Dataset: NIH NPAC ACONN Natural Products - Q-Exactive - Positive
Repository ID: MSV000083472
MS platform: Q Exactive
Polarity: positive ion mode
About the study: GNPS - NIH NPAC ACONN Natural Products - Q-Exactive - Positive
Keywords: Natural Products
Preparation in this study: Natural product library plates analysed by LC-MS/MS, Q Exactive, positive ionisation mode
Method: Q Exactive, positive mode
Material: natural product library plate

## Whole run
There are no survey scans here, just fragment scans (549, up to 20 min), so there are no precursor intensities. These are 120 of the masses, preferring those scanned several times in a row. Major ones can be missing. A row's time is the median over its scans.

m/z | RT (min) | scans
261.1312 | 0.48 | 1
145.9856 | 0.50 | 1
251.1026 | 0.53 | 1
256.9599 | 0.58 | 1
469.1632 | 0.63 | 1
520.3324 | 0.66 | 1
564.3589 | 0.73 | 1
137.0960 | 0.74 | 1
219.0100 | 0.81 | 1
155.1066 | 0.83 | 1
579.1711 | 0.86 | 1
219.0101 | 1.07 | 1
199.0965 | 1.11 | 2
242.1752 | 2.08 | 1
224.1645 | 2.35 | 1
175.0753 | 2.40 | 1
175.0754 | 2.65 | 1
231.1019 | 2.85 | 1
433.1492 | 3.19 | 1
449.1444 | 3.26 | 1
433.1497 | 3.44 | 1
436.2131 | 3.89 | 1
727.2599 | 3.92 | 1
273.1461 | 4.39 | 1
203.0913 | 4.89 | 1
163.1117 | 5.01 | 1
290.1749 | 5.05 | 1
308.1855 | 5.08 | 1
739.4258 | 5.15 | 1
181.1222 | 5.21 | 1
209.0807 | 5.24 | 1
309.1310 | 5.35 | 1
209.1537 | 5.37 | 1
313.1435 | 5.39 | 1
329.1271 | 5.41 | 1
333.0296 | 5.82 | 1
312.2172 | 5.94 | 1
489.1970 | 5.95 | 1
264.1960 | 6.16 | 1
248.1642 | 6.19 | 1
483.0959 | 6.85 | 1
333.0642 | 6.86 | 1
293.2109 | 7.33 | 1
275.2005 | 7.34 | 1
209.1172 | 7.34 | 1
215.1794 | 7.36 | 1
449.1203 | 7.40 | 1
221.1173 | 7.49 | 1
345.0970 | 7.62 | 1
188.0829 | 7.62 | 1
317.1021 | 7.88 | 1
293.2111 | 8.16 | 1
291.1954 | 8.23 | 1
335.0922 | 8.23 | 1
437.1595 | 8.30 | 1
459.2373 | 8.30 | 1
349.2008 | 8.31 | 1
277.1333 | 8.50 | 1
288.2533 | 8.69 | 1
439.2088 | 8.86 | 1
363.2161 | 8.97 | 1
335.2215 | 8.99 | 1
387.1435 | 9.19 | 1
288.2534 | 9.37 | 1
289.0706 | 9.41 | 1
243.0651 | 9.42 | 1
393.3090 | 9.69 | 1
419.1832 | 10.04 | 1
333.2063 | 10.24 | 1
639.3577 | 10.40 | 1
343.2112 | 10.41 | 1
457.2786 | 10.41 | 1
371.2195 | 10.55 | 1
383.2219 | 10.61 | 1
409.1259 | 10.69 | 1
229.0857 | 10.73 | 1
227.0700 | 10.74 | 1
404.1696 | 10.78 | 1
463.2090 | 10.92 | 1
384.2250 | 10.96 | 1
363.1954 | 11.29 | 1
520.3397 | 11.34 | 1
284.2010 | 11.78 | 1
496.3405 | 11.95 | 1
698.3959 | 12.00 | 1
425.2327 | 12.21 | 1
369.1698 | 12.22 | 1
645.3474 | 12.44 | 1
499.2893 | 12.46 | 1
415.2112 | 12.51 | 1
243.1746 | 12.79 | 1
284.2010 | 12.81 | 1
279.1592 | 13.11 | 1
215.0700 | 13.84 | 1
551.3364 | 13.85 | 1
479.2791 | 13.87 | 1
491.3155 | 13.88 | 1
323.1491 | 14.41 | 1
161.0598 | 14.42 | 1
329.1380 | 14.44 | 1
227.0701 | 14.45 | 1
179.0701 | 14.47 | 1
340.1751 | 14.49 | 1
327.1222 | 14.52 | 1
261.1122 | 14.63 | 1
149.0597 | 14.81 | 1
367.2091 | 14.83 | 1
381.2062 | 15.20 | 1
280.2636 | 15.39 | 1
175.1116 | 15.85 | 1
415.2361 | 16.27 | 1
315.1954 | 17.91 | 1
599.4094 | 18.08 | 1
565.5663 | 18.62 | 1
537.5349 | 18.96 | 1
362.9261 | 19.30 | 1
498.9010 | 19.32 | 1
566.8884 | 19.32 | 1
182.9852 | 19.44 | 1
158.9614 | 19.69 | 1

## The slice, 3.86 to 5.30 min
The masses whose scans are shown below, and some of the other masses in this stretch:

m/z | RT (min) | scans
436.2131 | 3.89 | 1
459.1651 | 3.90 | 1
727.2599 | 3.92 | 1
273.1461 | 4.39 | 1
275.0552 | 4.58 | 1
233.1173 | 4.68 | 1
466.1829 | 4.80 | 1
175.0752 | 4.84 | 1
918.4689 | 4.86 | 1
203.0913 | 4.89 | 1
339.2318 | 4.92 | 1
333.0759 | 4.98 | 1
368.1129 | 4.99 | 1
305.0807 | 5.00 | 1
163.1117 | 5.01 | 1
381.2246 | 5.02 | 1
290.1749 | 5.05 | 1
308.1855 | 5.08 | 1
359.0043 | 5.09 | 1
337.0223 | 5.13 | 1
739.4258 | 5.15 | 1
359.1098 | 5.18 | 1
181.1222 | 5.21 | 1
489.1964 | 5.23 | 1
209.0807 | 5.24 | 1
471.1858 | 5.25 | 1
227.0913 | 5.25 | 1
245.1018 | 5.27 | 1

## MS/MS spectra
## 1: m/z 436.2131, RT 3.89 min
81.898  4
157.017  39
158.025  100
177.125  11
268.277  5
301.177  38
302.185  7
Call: Candidate ion formulas, none certain: C21H35NNaO5S+, score 0.17.

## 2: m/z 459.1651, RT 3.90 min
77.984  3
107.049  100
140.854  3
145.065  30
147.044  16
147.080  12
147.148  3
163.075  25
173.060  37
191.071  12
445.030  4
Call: Precursor ion composition C24H27O9+; no structure assigned.
Assigned peaks: m/z 191.071 C11H11O3+; m/z 173.060 C11H9O2+; m/z 163.075 C10H11O2+; m/z 147.080 C10H11O+; m/z 147.044 C9H7O2+; m/z 145.065 C10H9O+; m/z 107.049 C7H7O+

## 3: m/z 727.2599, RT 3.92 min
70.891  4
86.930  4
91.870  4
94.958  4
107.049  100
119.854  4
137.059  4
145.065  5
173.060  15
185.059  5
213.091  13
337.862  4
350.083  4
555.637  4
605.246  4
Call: Tentative composition C37H43O15+. (p = 0.87).
Assigned peaks: m/z 213.091 C14H13O2+; m/z 185.059 C12H9O2+; m/z 173.060 C11H9O2+; m/z 145.065 C10H9O+; m/z 107.049 C7H7O+
Chance of each structure for C37H44O16 [M+H-H2O]+: CC(=O)OC(C)C(O)(Cc1ccc(O)cc1)C(=O)OC(C)C(O)(Cc1ccc(O)cc1)C(=O)OCc1ccc(OC2OC(CO)C(O)C(O)C2O)cc1: 0.13; other: 0.87

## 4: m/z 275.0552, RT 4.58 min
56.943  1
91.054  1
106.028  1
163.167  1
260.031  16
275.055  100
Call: Likely formula C14H10O6 ([M+H]+, ion C14H11O6+). (p = 0.79). Likely class: Benzopyrans.
Assigned peaks: m/z 275.055 C14H11O6+ precursor; m/z 260.031 C13H8O6+•; m/z 91.054 C7H7+ (C7H4O6 lost)
Chance of each structure for C14H10O6 [M+H]+: alloathyriol, COc1cc2c(=O)c3c(O)cc(O)cc3oc2cc1O: 0.05; 1,3,5-trihydroxy-2-methoxyxanthone, COc1c(O)cc2oc3c(O)cccc3c(=O)c2c1O: 0.04; 1,3,8-trihydroxy-2-methoxyxanthen-9-one, COc1c(O)cc2oc3cccc(O)c3c(=O)c2c1O: 0.04; BR-Xanthone B, COc1c(O)cc(O)c2oc3c(O)cccc3c(=O)c12: 0.04; other: 0.83

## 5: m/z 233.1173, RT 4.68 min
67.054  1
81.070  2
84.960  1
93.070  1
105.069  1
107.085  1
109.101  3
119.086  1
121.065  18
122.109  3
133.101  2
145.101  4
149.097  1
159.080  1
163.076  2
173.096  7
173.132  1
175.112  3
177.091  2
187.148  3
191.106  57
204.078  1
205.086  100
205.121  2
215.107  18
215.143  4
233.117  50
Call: The ion is C14H17O3+. (p = 0.99).
Assigned peaks: m/z 233.117 C14H17O3+ precursor; m/z 215.107 C14H15O2+ (H2O lost); m/z 205.086 C12H13O3+ (C2H4 lost); m/z 191.106 C12H15O2+ (C2H2O lost); m/z 173.096 C12H13O+ (C2H4O2 lost); m/z 121.065 C8H9O+ (C6H8O2 lost)

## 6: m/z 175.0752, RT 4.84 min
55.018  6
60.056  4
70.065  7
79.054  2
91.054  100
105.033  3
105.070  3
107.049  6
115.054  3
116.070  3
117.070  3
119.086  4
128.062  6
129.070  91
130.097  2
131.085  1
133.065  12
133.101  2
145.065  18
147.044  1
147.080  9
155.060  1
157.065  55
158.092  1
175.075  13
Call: Likely formula C11H10O2 ([M+H]+, ion C11H11O2+). (p = 0.79).
Assigned peaks: m/z 175.075 C11H11O2+ precursor; m/z 157.065 C11H9O+ (H2O lost); m/z 147.080 C10H11O+ (CO lost); m/z 145.065 C10H9O+ (CH2O lost); m/z 133.065 C9H9O+ (C2H2O lost); m/z 129.070 C10H9+ (CH2O2 lost); m/z 119.086 C9H11+ (C2O2 lost); m/z 107.049 C7H7O+ (C4H4O lost); m/z 91.054 C7H7+ (C4H4O2 lost); m/z 55.018 C3H3O+ (C8H8O lost)

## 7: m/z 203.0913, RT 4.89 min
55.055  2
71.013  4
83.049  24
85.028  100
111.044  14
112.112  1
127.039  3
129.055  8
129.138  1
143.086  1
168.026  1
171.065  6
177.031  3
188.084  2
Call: The ion is C9H15O5+. (p = 0.96).
Assigned peaks: m/z 171.065 C8H11O4+ (CH4O lost); m/z 129.055 C6H9O3+ (C3H6O2 lost); m/z 111.044 C6H7O2+ (C3H8O3 lost); m/z 85.028 C4H5O2+ (C5H10O3 lost); m/z 83.049 C5H7O+ (C4H8O4 lost); m/z 71.013 C3H3O2+ (C6H12O3 lost)

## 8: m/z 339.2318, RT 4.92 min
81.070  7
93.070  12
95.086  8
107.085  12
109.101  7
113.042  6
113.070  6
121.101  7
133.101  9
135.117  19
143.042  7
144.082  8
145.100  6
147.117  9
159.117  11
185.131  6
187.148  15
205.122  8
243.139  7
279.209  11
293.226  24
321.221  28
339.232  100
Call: The ion is C23H31O2+. (p = 0.98). Likely class: Steroids and steroid derivatives.
Assigned peaks: m/z 339.232 C23H31O2+ precursor; m/z 321.221 C23H29O+ (H2O lost); m/z 293.226 C22H29+ (CH2O2 lost); m/z 205.122 C13H17O2+ (C10H14 lost); m/z 187.148 C14H19+ (C9H12O2 lost); m/z 159.117 C12H15+ (C11H16O2 lost); m/z 147.117 C11H15+ (C12H16O2 lost); m/z 145.100 C11H13+ (C12H18O2 lost); m/z 135.117 C10H15+; m/z 133.101 C10H13+; m/z 121.101 C9H13+; m/z 109.101 C8H13+; m/z 107.085 C8H11+; m/z 95.086 C7H11+; m/z 93.070 C7H9+; m/z 81.070 C6H9+

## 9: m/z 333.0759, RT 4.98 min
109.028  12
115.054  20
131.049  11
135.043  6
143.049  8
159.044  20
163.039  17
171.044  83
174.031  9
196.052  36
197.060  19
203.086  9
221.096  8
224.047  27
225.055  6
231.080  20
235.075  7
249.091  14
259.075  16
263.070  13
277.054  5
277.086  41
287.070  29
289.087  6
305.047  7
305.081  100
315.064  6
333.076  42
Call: The ion is C20H13O5+. (p = 0.99). Likely class: Naphthalenes.
Assigned peaks: m/z 333.076 C20H13O5+ precursor; m/z 305.081 C19H13O4+ (CO lost); m/z 287.070 C19H11O3+ (CH2O2 lost); m/z 277.086 C18H13O3+ (C2O2 lost); m/z 263.070 C17H11O3+ (C3H2O2 lost); m/z 259.075 C18H11O2+ (C2H2O3 lost); m/z 249.091 C17H13O2+ (C3O3 lost); m/z 235.075 C16H11O2+ (C4H2O3 lost); m/z 231.080 C17H11O+ (C3H2O4 lost); m/z 225.055 C14H9O3+ (C6H4O2 lost); m/z 224.047 C14H8O3+•; m/z 203.086 C16H11+ (C4H2O5 lost); m/z 197.060 C13H9O2+ (C7H4O3 lost); m/z 196.052 C13H8O2+•; m/z 171.044 C11H7O2+ (C9H6O3 lost); m/z 163.039 C9H7O3+ (C11H6O2 lost); m/z 159.044 C10H7O2+ (C10H6O3 lost); m/z 143.049 C10H7O+ (C10H6O4 lost); m/z 135.043 C8H7O2+ (C12H6O3 lost); m/z 131.049 C9H7O+; m/z 115.054 C9H7+; m/z 109.028 C6H5O2+

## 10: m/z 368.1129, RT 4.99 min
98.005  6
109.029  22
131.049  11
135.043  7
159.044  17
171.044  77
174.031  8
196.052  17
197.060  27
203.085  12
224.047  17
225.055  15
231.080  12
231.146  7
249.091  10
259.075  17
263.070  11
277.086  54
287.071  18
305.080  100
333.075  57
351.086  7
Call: C20H14O6, [M+NH4]+, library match (level 2). SMILES c1ccc2cccc3c2c1OC1(C=CC(=O)C24OC12C(O)C=CC4O)O3.
Assigned peaks: m/z 333.075 C20H13O5+ (H2O + NH3 lost); m/z 305.080 C19H13O4+ (CH5NO2 lost); m/z 287.071 C19H11O3+; m/z 277.086 C18H13O3+ (C2H5NO3 lost); m/z 263.070 C17H11O3+ (C3H7NO3 lost); m/z 259.075 C18H11O2+ (C2H7NO4 lost); m/z 249.091 C17H13O2+ (C3H5NO4 lost); m/z 231.080 C17H11O+ (C3H7NO5 lost); m/z 225.055 C14H9O3+ (C6H9NO3 lost); m/z 224.047 C14H8O3+•; m/z 203.085 C16H11+ (C4H7NO6 lost); m/z 197.060 C13H9O2+ (C7H9NO4 lost); m/z 196.052 C13H8O2+•; m/z 171.044 C11H7O2+ (C9H11NO4 lost); m/z 159.044 C10H7O2+; m/z 131.049 C9H7O+; m/z 109.029 C6H5O2+

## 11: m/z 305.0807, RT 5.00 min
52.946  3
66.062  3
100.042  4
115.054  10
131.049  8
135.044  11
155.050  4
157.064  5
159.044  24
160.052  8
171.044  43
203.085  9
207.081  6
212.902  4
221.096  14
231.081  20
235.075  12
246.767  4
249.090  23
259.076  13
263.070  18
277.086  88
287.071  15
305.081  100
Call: Level 3: related to the [M+H-2H2O]+ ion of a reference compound, OC1C=CC(O)C23OC12C(O)C=CC31Oc2cccc3cccc(c23)O1, with -C (-12.0000 Da). That gives C19H13O4+. The link is tentative.
Assigned peaks: m/z 305.081 C19H13O4+ precursor; m/z 287.071 C19H11O3+ (H2O lost); m/z 277.086 C18H13O3+ (CO lost); m/z 263.070 C17H11O3+ (C2H2O lost); m/z 259.076 C18H11O2+ (CH2O2 lost); m/z 249.090 C17H13O2+ (C2O2 lost); m/z 235.075 C16H11O2+ (C3H2O2 lost); m/z 231.081 C17H11O+ (C2H2O3 lost); m/z 221.096 C16H13O+ (C3O3 lost); m/z 207.081 C15H11O+ (C4H2O3 lost); m/z 203.085 C16H11+ (C3H2O4 lost); m/z 171.044 C11H7O2+ (C8H6O2 lost); m/z 159.044 C10H7O2+ (C9H6O2 lost); m/z 155.050 C11H7O+ (C8H6O3 lost); m/z 135.044 C8H7O2+ (C11H6O2 lost); m/z 131.049 C9H7O+ (C10H6O3 lost); m/z 115.054 C9H7+ (C10H6O4 lost)

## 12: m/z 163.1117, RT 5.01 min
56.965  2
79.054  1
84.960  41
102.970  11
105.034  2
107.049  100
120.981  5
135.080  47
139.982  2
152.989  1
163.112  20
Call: The ion is C11H15O+. (p = 0.99).
Assigned peaks: m/z 163.112 C11H15O+ precursor; m/z 135.080 C9H11O+ (C2H4 lost); m/z 107.049 C7H7O+ (C4H8 lost)

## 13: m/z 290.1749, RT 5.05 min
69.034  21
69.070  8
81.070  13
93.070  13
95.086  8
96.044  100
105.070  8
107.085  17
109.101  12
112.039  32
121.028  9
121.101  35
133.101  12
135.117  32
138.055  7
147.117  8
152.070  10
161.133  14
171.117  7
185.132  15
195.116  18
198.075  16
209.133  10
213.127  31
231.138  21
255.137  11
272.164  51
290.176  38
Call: The ion is C17H24NO3+. (p = 0.96).
Assigned peaks: m/z 290.176 C17H24NO3+ precursor; m/z 272.164 C17H22NO2+ (H2O lost); m/z 255.137 C17H19O2+ (H2O + NH3 lost); m/z 231.138 C15H19O2+ (C2H5NO lost); m/z 213.127 C15H17O+ (C2H7NO2 lost); m/z 209.133 C16H17+; m/z 195.116 C15H15+; m/z 185.132 C14H17+ (C3H7NO3 lost); m/z 171.117 C13H15+ (C4H9NO3 lost); m/z 161.133 C12H17+ (C5H7NO3 lost); m/z 152.070 C8H10NO2+ (C9H14O lost); m/z 147.117 C11H15+ (C6H9NO3 lost); m/z 138.055 C7H8NO2+ (C10H16O lost); m/z 135.117 C10H15+ (C7H9NO3 lost); m/z 133.101 C10H13+ (C7H11NO3 lost); m/z 121.101 C9H13+ (C8H11NO3 lost); m/z 121.028 C7H5O2+ (C10H19NO lost); m/z 112.039 C5H6NO2+ (C12H18O lost); m/z 109.101 C8H13+ (C9H11NO3 lost); m/z 107.085 C8H11+ (C9H13NO3 lost); m/z 105.070 C8H9+ (C9H15NO3 lost); m/z 96.044 C5H6NO+ (C12H18O2 lost); m/z 95.086 C7H11+ (C10H13NO3 lost); m/z 93.070 C7H9+ (C10H15NO3 lost); m/z 81.070 C6H9+; m/z 69.070 C5H9+; m/z 69.034 C4H5O+

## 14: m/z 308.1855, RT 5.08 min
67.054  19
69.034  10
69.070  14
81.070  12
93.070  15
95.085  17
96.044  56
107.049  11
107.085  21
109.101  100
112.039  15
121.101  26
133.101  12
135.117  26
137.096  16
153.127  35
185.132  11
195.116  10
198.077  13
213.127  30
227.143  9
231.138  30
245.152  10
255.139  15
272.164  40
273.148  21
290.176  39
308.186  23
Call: Likely formula C17H25NO4 ([M+H]+, ion C17H26NO4+). (p = 0.83).
Assigned peaks: m/z 308.186 C17H26NO4+ precursor; m/z 273.148 C17H21O3+ (H2O + NH3 lost); m/z 272.164 C17H22NO2+ (2 H2O lost); m/z 255.139 C17H19O2+ (2 H2O + NH3 lost); m/z 231.138 C15H19O2+ (C2H7NO2 lost); m/z 227.143 C16H19O+; m/z 213.127 C15H17O+; m/z 198.077 C9H12NO4+ (C8H14 lost); m/z 195.116 C15H15+; m/z 185.132 C14H17+ (C3H9NO4 lost); m/z 153.127 C10H17O+ (C7H9NO3 lost); m/z 137.096 C9H13O+ (C8H13NO3 lost); m/z 135.117 C10H15+ (C7H11NO4 lost); m/z 133.101 C10H13+ (C7H13NO4 lost); m/z 121.101 C9H13+ (C8H13NO4 lost); m/z 112.039 C5H6NO2+ (C12H20O2 lost); m/z 109.101 C8H13+ (C9H13NO4 lost); m/z 107.085 C8H11+; m/z 107.049 C7H7O+; m/z 96.044 C5H6NO+; m/z 95.085 C7H11+; m/z 93.070 C7H9+; m/z 81.070 C6H9+; m/z 69.070 C5H9+; m/z 69.034 C4H5O+; m/z 67.054 C5H7+
Chance of each structure for C17H25NO4 [M+H]+: 9-Methylstreptimidone, CC=CC(C)=CC(C)C(=O)CC(O)CC1CC(=O)NC(=O)C1: 0.35; C=CC(C)=CC(C)C(=O)C(C)C(O)CC1CC(=O)NC(=O)C1: 0.20; Antibiotic S 632-C, CC=CC(C)=CC(C)C(=O)CC1CC(CC(N)=O)CC(=O)O1: 0.04; other: 0.41

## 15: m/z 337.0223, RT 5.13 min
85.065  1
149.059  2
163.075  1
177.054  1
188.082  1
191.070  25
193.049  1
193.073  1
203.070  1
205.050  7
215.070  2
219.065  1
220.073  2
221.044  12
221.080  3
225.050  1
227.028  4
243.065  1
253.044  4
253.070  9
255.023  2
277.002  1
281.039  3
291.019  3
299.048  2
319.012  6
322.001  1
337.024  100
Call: Neutral losses: H2O to 319.012. Low-mass fragments fit 85.065 C5H9O+.

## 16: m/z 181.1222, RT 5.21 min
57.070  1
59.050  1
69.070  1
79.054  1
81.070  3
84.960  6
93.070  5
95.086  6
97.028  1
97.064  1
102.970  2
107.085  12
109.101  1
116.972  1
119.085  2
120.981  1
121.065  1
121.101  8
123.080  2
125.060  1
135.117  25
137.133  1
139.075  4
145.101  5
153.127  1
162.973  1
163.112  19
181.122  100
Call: Neutral formula C11H16O2 ([M+H]+); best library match Dihydroactinidiolide, SMILES CC1(C)CCCC2(C)OC(=O)C=C12. Belongs to Organoheterocyclic compounds > Benzofurans.
Assigned peaks: m/z 181.122 C11H17O2+ precursor; m/z 163.112 C11H15O+ (H2O lost); m/z 153.127 C10H17O+ (CO lost); m/z 145.101 C11H13+ (2 H2O lost); m/z 139.075 C8H11O2+ (C3H6 lost); m/z 137.133 C10H17+ (CO2 lost); m/z 135.117 C10H15+ (CH2O2 lost); m/z 125.060 C7H9O2+ (C4H8 lost); m/z 123.080 C8H11O+ (C3H6O lost); m/z 121.101 C9H13+ (C2H4O2 lost); m/z 121.065 C8H9O+ (C3H8O lost); m/z 119.085 C9H11+ (C2H6O2 lost); m/z 109.101 C8H13+ (C3H4O2 lost); m/z 107.085 C8H11+ (C3H6O2 lost); m/z 97.064 C6H9O+ (C5H8O lost); m/z 95.086 C7H11+ (C4H6O2 lost); m/z 93.070 C7H9+ (C4H8O2 lost); m/z 81.070 C6H9+ (C5H8O2 lost); m/z 79.054 C6H7+ (C5H10O2 lost); m/z 69.070 C5H9+ (C6H8O2 lost); m/z 59.050 C3H7O+ (C8H10O lost); m/z 57.070 C4H9+ (C7H8O2 lost)

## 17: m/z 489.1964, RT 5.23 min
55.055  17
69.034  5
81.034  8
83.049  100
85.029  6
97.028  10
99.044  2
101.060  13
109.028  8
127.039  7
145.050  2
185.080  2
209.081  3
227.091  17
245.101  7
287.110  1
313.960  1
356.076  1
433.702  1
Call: The ion is C22H33O12+. (p = 0.99).
Assigned peaks: m/z 245.101 C11H17O6+; m/z 227.091 C11H15O5+; m/z 127.039 C6H7O3+; m/z 109.028 C6H5O2+; m/z 101.060 C5H9O2+; m/z 97.028 C5H5O2+; m/z 85.029 C4H5O2+; m/z 83.049 C5H7O+; m/z 81.034 C5H5O+; m/z 69.034 C4H5O+; m/z 55.055 C4H7+

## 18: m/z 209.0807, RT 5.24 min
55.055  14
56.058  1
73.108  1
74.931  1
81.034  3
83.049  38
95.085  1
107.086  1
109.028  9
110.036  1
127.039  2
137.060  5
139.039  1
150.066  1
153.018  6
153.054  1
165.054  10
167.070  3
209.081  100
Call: The ion is C11H13O4+. (p = 1.00).
Assigned peaks: m/z 209.081 C11H13O4+ precursor; m/z 167.070 C9H11O3+ (C2H2O lost); m/z 165.054 C9H9O3+ (C2H4O lost); m/z 153.018 C7H5O4+ (C4H8 lost); m/z 137.060 C8H9O2+ (C3H4O2 lost); m/z 127.039 C6H7O3+ (C5H6O lost); m/z 109.028 C6H5O2+ (C5H8O2 lost); m/z 83.049 C5H7O+ (C6H6O3 lost); m/z 81.034 C5H5O+ (C6H8O3 lost); m/z 55.055 C4H7+ (C7H6O4 lost)

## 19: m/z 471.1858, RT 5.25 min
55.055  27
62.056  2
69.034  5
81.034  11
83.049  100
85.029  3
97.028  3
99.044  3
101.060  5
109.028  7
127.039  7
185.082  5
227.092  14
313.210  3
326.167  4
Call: The ion is C22H31O11+. (p = 0.97).
Assigned peaks: m/z 227.092 C11H15O5+; m/z 185.082 C9H13O4+; m/z 127.039 C6H7O3+; m/z 109.028 C6H5O2+; m/z 101.060 C5H9O2+; m/z 83.049 C5H7O+; m/z 81.034 C5H5O+; m/z 69.034 C4H5O+; m/z 55.055 C4H7+

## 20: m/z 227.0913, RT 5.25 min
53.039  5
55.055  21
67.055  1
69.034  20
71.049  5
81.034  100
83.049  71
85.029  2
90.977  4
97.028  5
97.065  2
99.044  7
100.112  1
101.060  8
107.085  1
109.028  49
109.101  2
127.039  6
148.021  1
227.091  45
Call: The ion is C11H15O5+. (p = 1.00).
Assigned peaks: m/z 227.091 C11H15O5+ precursor; m/z 127.039 C6H7O3+ (C5H8O2 lost); m/z 109.028 C6H5O2+ (C5H10O3 lost); m/z 101.060 C5H9O2+ (C6H6O3 lost); m/z 99.044 C5H7O2+ (C6H8O3 lost); m/z 97.028 C5H5O2+ (C6H10O3 lost); m/z 83.049 C5H7O+ (C6H8O4 lost); m/z 81.034 C5H5O+ (C6H10O4 lost); m/z 71.049 C4H7O+ (C7H8O4 lost); m/z 69.034 C4H5O+ (C7H10O4 lost); m/z 55.055 C4H7+ (C7H8O5 lost); m/z 53.039 C4H5+ (C7H10O5 lost)

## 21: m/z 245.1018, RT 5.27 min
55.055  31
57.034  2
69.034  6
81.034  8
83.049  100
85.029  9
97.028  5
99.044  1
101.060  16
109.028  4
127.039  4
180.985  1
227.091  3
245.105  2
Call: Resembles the [M+H]+ spectrum of 2-methyl-3-[(2S,3R,4S,5S,6R)-3,4,5-trihydroxy-6-(hydroxymethyl)oxan-2-yl]oxypyran-4-one (Cc1occc(=O)c1OC1OC(CO)C(O)C(O)C1O, m/z 289.0918); the precursor differs by -CO2. Likely C11H16O6, observed as [M+H]+. Likely change: a carboxyl group missing. The link is tentative.
Assigned peaks: m/z 245.105 C11H17O6+ precursor; m/z 127.039 C6H7O3+ (C5H10O3 lost); m/z 109.028 C6H5O2+ (C5H12O4 lost); m/z 101.060 C5H9O2+ (C6H8O4 lost); m/z 97.028 C5H5O2+ (C6H12O4 lost); m/z 85.029 C4H5O2+ (C7H12O4 lost); m/z 83.049 C5H7O+ (C6H10O5 lost); m/z 81.034 C5H5O+ (C6H12O5 lost); m/z 69.034 C4H5O+ (C7H12O5 lost); m/z 57.034 C3H5O+ (C8H12O5 lost)

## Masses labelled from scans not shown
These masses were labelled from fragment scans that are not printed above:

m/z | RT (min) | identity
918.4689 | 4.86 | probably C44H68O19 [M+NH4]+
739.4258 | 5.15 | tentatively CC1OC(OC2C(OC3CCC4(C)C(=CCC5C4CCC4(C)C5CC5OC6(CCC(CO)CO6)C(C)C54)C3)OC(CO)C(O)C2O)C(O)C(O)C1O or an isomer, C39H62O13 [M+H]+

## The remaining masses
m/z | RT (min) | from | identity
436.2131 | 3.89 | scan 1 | unlabelled
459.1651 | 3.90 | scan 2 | C24H27O9+
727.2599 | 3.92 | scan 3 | tentatively C37H43O15+
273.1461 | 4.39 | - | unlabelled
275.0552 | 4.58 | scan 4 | probably C14H10O6 [M+H]+
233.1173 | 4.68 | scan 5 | C14H17O3+
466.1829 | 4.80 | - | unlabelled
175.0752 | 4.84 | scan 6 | probably C11H10O2 [M+H]+
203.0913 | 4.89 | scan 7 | C9H15O5+
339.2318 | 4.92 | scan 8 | C23H31O2+
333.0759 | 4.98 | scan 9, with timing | probably [M+H-H2O]+ of the molecule that gives 368.1129 (C20H14O6)
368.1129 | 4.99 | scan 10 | putatively O=C1C=CC2(Oc3cccc4cccc(c34)O2)C23OC12C(O)C=CC3O, C20H14O6 [M+NH4]+
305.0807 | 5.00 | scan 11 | C19H13O4+
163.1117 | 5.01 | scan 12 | C11H15O+
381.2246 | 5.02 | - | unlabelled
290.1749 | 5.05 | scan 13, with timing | probably [M+H-H2O]+ of the molecule that gives 308.1855 (C17H25NO4)
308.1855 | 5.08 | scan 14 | probably C17H25NO4 [M+H]+
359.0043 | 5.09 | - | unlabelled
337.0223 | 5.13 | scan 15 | unlabelled
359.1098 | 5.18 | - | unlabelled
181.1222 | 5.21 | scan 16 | putatively Dihydroactinidiolide, C11H16O2 [M+H]+
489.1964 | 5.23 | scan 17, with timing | probably [2M+H]+ of the molecule that gives 245.1018 (C11H16O6)
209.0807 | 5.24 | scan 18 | C11H13O4+
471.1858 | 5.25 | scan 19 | C22H31O11+
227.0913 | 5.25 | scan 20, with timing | probably [M+H-H2O]+ of the molecule that gives 245.1018 (C11H16O6)
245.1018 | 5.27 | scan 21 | probably C11H16O6 [M+H]+

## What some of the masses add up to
- At 4.99 min, 2 masses probably come from one molecule, putatively O=C1C=CC2(Oc3cccc4cccc(c34)O2)C23OC12C(O)C=CC3O (C20H14O6): 368.1129 [M+NH4]+ and 333.0759 [M+H-H2O]+.
- At 5.08 min, 2 masses probably come from one molecule, C17H25NO4: 308.1855 [M+H]+ and 290.1749 [M+H-H2O]+.
- At 5.27 min, 3 masses probably come from one molecule, C11H16O6: 245.1018 [M+H]+, 227.0913 [M+H-H2O]+ and 489.1964 [2M+H]+.